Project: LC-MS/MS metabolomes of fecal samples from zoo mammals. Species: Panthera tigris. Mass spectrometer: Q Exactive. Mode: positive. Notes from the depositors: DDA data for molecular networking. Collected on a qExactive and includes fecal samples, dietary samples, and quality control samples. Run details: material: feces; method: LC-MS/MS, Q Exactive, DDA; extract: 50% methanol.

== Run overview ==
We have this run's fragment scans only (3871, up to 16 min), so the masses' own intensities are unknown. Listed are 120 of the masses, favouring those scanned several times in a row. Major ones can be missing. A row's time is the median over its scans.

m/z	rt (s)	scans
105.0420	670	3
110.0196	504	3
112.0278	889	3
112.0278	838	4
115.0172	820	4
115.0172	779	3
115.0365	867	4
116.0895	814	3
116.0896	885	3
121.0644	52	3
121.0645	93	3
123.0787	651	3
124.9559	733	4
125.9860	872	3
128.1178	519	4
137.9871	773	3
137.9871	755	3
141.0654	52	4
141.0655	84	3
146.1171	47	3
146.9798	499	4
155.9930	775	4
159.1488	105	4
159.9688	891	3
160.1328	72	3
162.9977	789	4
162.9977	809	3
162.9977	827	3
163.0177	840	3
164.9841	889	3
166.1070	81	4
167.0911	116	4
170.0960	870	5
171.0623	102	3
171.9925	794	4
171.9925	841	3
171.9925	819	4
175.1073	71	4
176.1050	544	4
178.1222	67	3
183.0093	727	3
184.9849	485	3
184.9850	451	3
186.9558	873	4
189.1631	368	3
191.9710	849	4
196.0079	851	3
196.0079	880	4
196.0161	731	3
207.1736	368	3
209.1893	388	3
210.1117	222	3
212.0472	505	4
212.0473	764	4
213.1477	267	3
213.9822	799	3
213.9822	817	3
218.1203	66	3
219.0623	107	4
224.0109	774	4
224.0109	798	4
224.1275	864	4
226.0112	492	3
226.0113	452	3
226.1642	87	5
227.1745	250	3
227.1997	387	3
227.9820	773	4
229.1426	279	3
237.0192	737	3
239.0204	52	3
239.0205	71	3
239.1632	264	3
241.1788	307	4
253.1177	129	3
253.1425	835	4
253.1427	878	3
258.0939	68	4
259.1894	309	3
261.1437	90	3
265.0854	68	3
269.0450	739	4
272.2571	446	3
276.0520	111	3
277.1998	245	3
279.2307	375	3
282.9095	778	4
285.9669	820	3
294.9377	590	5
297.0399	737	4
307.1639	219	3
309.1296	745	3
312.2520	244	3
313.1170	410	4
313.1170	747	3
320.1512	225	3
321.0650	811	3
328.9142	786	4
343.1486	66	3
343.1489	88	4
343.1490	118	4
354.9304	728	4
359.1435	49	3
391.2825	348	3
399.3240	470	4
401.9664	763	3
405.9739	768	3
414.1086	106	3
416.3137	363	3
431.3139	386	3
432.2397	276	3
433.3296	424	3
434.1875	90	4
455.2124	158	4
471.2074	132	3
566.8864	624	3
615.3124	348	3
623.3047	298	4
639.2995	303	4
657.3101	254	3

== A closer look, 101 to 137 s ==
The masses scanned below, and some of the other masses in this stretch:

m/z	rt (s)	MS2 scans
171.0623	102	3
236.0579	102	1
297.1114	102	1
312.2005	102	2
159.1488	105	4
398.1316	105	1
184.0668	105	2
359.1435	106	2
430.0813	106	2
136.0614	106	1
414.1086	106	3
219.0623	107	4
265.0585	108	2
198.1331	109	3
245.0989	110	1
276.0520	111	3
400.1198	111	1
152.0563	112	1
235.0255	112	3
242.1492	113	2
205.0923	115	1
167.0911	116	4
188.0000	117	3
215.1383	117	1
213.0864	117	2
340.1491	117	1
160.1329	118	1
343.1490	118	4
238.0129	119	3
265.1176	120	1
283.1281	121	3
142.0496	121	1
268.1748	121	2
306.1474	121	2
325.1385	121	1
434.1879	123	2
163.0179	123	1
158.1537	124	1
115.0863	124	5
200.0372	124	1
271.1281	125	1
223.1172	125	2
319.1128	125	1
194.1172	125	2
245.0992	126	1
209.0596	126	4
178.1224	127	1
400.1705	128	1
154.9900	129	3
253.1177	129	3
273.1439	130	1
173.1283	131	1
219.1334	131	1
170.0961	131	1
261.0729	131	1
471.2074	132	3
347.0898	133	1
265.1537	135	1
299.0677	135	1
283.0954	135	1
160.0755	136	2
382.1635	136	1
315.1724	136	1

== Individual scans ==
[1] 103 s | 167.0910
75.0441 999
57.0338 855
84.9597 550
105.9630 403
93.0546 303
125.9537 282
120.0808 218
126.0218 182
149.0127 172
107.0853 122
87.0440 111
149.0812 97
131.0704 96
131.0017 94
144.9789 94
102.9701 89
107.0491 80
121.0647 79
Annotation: Small ions: 149.0812 C6H13O4+, 93.0546 C3H9O3+, 75.0441 C3H7O2+.

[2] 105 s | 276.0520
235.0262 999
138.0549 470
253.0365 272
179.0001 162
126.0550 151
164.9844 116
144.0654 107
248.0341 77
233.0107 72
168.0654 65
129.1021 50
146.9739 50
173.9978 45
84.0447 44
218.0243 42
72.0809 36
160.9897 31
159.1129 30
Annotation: Likely iron adduct ion: FeC9H18NO5+. This scan alone may not settle the call. Confidence 0.72.

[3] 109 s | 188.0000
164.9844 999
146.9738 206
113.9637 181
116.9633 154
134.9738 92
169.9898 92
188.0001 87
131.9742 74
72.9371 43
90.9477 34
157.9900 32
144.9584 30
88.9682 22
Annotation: Likely inorganic or metal-containing ion. Confidence 0.80.

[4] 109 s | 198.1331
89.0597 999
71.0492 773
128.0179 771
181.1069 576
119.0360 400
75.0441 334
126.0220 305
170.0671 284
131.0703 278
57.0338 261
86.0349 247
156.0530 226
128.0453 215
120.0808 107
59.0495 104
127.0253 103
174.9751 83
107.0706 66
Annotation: Likely formula C7H16O5 ([M+NH4]+, ion C7H20NO5+). This scan alone may not settle the call. Confidence 0.89.
Candidates for C7H16O5 [M+NH4]+, with the chance of each:
0.07 3-(2-hydroxy-3-methoxypropoxy)propane-1,2-diol, COCC(O)COCC(O)CO
0.05 3-[(2S)-3-hydroxy-2-methoxypropoxy]propane-1,2-diol, COC(CO)COCC(O)CO
0.88 other

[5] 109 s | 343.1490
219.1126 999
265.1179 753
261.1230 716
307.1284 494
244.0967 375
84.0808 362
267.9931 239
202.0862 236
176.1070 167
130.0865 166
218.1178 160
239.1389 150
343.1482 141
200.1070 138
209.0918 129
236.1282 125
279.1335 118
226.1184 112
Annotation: Likely formula C15H22N2O7 ([M+H]+, ion C15H23N2O7+). Confidence 0.90. Class: Carboxylic acids and derivatives.

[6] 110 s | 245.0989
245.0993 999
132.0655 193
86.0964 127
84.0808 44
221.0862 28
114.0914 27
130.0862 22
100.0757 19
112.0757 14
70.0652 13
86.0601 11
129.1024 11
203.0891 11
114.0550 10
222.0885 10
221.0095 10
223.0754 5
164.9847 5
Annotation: Small ions: 86.0964 C5H12N+.

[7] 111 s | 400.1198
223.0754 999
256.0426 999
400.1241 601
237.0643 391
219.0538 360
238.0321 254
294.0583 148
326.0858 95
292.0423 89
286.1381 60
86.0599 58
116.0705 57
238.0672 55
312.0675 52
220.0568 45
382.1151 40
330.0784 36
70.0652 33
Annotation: Small ions: 116.0705 C5H10NO2+, 86.0599 C4H8NO+.

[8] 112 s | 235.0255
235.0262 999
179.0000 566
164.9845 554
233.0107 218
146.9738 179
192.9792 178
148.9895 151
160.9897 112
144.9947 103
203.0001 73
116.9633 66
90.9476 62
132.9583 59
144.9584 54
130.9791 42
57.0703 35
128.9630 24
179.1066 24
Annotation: Likely iron adduct ion: FeC7H15O5+. Confidence 0.94.

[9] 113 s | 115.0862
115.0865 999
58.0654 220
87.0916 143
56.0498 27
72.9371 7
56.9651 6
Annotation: Tentatively 1,3-Dimethyl-2-imidazolidinone, CN1CCN(C)C1=O (C5H10N2O, [M+H]+). Confidence 0.68.
Candidates for C5H10N2O [M+H]+, with the chance of each:
0.68 1,3-Dimethyl-2-imidazolidinone, CN1CCN(C)C1=O
0.07 1-methylpiperazin-2-one, CN1CCNCC1=O
0.25 other

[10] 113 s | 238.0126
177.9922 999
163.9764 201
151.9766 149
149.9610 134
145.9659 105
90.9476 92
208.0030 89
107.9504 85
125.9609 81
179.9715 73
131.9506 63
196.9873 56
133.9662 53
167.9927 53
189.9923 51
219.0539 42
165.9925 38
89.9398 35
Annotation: Likely inorganic or metal-containing ion. Confidence 0.80.

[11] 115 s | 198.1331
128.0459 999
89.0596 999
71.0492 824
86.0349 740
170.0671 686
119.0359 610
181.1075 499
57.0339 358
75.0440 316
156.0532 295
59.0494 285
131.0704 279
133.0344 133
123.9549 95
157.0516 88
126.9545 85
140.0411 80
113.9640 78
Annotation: Likely formula C7H16O5 ([M+NH4]+, ion C7H20NO5+). This scan alone may not settle the call. Confidence 0.89.
Candidates for C7H16O5 [M+NH4]+, with the chance of each:
0.07 3-(2-hydroxy-3-methoxypropoxy)propane-1,2-diol, COCC(O)COCC(O)CO
0.05 3-[(2S)-3-hydroxy-2-methoxypropoxy]propane-1,2-diol, COC(CO)COCC(O)CO
0.88 other

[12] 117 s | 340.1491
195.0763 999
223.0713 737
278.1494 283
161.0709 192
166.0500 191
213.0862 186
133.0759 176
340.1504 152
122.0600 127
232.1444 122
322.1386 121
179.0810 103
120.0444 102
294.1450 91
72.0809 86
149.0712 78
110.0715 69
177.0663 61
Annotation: Likely formula C15H21N3O6 ([M+H]+, ion C15H22N3O6+). Confidence 0.73. Class: Carboxylic acids and derivatives.

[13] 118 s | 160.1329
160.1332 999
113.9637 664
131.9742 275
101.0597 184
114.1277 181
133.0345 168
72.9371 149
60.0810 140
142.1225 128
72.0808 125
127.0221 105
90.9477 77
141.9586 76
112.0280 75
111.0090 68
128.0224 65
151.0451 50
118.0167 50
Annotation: The ion is C8H18NO2+.

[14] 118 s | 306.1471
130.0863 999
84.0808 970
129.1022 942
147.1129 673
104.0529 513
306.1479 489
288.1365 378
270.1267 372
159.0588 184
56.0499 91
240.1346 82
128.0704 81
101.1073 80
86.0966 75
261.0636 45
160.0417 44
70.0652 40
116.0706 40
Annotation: Likely formula C12H23N3O4S ([M+H]+, ion C12H24N3O4S+). Confidence 0.94. Class: Carboxylic acids and derivatives.
Candidates for C12H23N3O4S [M+H]+, with the chance of each:
0.20 CSCCC(NC=O)C(=O)NC(CCCCN)C(=O)O (in silico)
0.80 other

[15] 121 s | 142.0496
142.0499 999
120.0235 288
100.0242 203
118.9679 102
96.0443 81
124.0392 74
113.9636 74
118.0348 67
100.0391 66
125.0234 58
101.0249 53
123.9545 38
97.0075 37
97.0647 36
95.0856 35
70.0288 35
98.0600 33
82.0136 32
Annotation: The ion is C6H8NO3+. This scan alone may not settle the call.

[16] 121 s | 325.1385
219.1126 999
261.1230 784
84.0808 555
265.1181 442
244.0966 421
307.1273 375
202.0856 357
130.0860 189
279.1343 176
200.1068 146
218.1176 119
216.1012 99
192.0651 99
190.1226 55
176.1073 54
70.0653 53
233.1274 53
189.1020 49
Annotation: This mass peaks at the same time as that of scan 5, and together they fit one molecule, C15H22N2O7, as [M+H]+ there and [M+H-H2O]+ here. That would make the ion C15H21N2O6+.
Candidates for C15H20N2O6 [M+H]+, with the chance of each:
0.15 NC(CCCCNC1=CC(=O)C(=O)C=C1CCC(=O)O)C(=O)O
0.85 other

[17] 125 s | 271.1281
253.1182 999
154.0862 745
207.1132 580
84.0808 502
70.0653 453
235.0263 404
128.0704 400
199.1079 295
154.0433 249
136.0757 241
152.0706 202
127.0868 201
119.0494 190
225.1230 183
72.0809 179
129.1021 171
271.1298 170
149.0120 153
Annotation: The ion is C12H19N2O5+. Confidence 0.95. Class: Carboxylic acids and derivatives.

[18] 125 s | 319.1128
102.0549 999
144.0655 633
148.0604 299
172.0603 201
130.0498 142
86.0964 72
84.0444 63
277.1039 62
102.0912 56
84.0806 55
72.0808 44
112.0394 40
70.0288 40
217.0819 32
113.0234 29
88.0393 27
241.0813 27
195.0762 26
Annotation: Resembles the [M+H]+ spectrum of spaglumic acid (CC(O)=NC(CC(=O)O)C(O)=NC(CCC(=O)O)C(=O)O, m/z 305.0979); the precursor differs by +CH2. Formula C12H18N2O8, [M+H]+. Treat the relationship as a lead only.

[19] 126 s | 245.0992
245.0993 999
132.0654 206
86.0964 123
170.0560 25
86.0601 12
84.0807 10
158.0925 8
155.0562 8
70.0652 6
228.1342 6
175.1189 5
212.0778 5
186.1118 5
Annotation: Small ions: 170.0560 C6H8N3O3+, 86.0964 C5H12N+, 86.0601 C4H8NO+.

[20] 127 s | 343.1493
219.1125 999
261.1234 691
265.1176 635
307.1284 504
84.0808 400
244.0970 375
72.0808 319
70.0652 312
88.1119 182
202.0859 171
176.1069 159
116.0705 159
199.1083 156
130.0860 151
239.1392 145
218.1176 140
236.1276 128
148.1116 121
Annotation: Likely formula C15H22N2O7 ([M+H]+, ion C15H23N2O7+). Confidence 0.89. Class: Carboxylic acids and derivatives.

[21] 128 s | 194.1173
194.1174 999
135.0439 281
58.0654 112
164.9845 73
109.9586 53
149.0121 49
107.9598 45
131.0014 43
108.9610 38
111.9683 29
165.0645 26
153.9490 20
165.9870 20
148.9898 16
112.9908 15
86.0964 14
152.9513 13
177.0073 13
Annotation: Best ion formula, uncertain: C11H16NO2+. Confidence 0.64.

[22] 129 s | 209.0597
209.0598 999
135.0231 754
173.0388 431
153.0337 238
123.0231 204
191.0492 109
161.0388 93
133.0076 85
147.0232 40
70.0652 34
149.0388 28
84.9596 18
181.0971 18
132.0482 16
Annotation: Mass differences fit H2O to 191.0492, 2 H2O to 173.0388.

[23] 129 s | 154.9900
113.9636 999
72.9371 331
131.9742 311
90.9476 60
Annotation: Likely inorganic or metal-containing ion. Confidence 0.80.

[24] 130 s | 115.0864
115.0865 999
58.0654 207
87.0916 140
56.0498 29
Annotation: Tentatively 1,3-Dimethyl-2-imidazolidinone, CN1CCN(C)C1=O (C5H10N2O, [M+H]+). Confidence 0.68.
Candidates for C5H10N2O [M+H]+, with the chance of each:
0.68 1,3-Dimethyl-2-imidazolidinone, CN1CCN(C)C1=O
0.07 1-methylpiperazin-2-one, CN1CCNCC1=O
0.25 other

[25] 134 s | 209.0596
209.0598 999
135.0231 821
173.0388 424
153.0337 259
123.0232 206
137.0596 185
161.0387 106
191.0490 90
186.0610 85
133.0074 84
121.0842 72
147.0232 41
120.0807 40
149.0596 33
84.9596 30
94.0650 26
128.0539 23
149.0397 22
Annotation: Tentative formulas, best first: C14H9O2+ 0.73. Mass differences fit H2O to 191.0490, 2 H2O to 173.0388.

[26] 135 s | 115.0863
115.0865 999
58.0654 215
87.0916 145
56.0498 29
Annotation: Tentatively 1,3-Dimethyl-2-imidazolidinone, CN1CCN(C)C1=O (C5H10N2O, [M+H]+). Confidence 0.68.
Candidates for C5H10N2O [M+H]+, with the chance of each:
0.68 1,3-Dimethyl-2-imidazolidinone, CN1CCN(C)C1=O
0.07 1-methylpiperazin-2-one, CN1CCNCC1=O
0.25 other

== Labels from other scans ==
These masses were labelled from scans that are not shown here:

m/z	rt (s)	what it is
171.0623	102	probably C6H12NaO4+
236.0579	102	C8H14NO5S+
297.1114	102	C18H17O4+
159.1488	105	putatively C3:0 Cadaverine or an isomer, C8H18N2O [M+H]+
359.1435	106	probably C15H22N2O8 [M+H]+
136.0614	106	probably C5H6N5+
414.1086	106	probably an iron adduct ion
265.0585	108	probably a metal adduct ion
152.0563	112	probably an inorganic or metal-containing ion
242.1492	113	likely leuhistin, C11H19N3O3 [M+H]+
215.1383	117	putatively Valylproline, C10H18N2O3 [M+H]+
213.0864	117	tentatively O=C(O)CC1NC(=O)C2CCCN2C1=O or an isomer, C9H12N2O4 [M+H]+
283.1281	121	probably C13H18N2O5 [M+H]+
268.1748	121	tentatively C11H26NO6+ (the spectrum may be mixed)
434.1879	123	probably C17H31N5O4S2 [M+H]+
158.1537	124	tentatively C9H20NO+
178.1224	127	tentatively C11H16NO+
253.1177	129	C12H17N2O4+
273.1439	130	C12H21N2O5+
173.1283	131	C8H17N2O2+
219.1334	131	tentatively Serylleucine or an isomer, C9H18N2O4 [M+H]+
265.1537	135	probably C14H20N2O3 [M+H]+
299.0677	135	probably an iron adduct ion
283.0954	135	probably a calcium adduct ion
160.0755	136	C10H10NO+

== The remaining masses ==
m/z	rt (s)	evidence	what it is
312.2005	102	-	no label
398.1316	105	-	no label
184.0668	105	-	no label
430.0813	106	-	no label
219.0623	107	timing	probably [M+K]+ of the molecule that gives 198.1331 (C7H16O5)
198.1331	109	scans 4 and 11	probably C7H16O5 [M+NH4]+
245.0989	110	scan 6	no label
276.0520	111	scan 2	probably an iron adduct ion
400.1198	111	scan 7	no label
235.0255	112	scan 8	probably an iron adduct ion
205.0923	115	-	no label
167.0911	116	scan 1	no label
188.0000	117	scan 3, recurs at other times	probably an inorganic or metal-containing ion (perhaps background, or a peak's tail)
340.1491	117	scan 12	probably C15H21N3O6 [M+H]+
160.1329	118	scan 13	probably C8H18NO2+
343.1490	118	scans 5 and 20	probably C15H22N2O7 [M+H]+
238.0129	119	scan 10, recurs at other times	probably an inorganic or metal-containing ion (perhaps background, or a peak's tail)
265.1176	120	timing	probably [M+H-H2O]+ of the molecule that gives 283.1281 (C13H18N2O5)
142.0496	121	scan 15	probably C6H8NO3+
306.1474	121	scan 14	probably C12H23N3O4S [M+H]+
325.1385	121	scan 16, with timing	probably [M+H-H2O]+ of the molecule that gives 343.1490 (C15H22N2O7)
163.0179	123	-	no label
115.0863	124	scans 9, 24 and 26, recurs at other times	tentatively 1,3-Dimethyl-2-imidazolidinone, C5H10N2O [M+H]+ (perhaps background, or a peak's tail)
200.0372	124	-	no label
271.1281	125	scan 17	C12H19N2O5+
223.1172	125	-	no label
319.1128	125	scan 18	probably C12H18N2O8 [M+H]+
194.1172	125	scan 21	tentatively C11H16NO2+
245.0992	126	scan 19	no label
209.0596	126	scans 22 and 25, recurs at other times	no label (perhaps background, or a peak's tail)
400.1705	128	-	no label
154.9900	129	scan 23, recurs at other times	probably an inorganic or metal-containing ion (perhaps background, or a peak's tail)
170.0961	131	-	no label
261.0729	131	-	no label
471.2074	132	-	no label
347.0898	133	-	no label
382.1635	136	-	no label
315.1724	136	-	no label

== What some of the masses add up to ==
- At 109 s, 2 masses probably come from one molecule, C7H16O5: 198.1331 [M+NH4]+ and 219.0623 [M+K]+.
- At 118 s, 2 masses probably come from one molecule, C15H22N2O7: 343.1490 [M+H]+ and 325.1385 [M+H-H2O]+.
- At 121 s, 2 masses probably come from one molecule, C13H18N2O5: 283.1281 [M+H]+ and 265.1176 [M+H-H2O]+.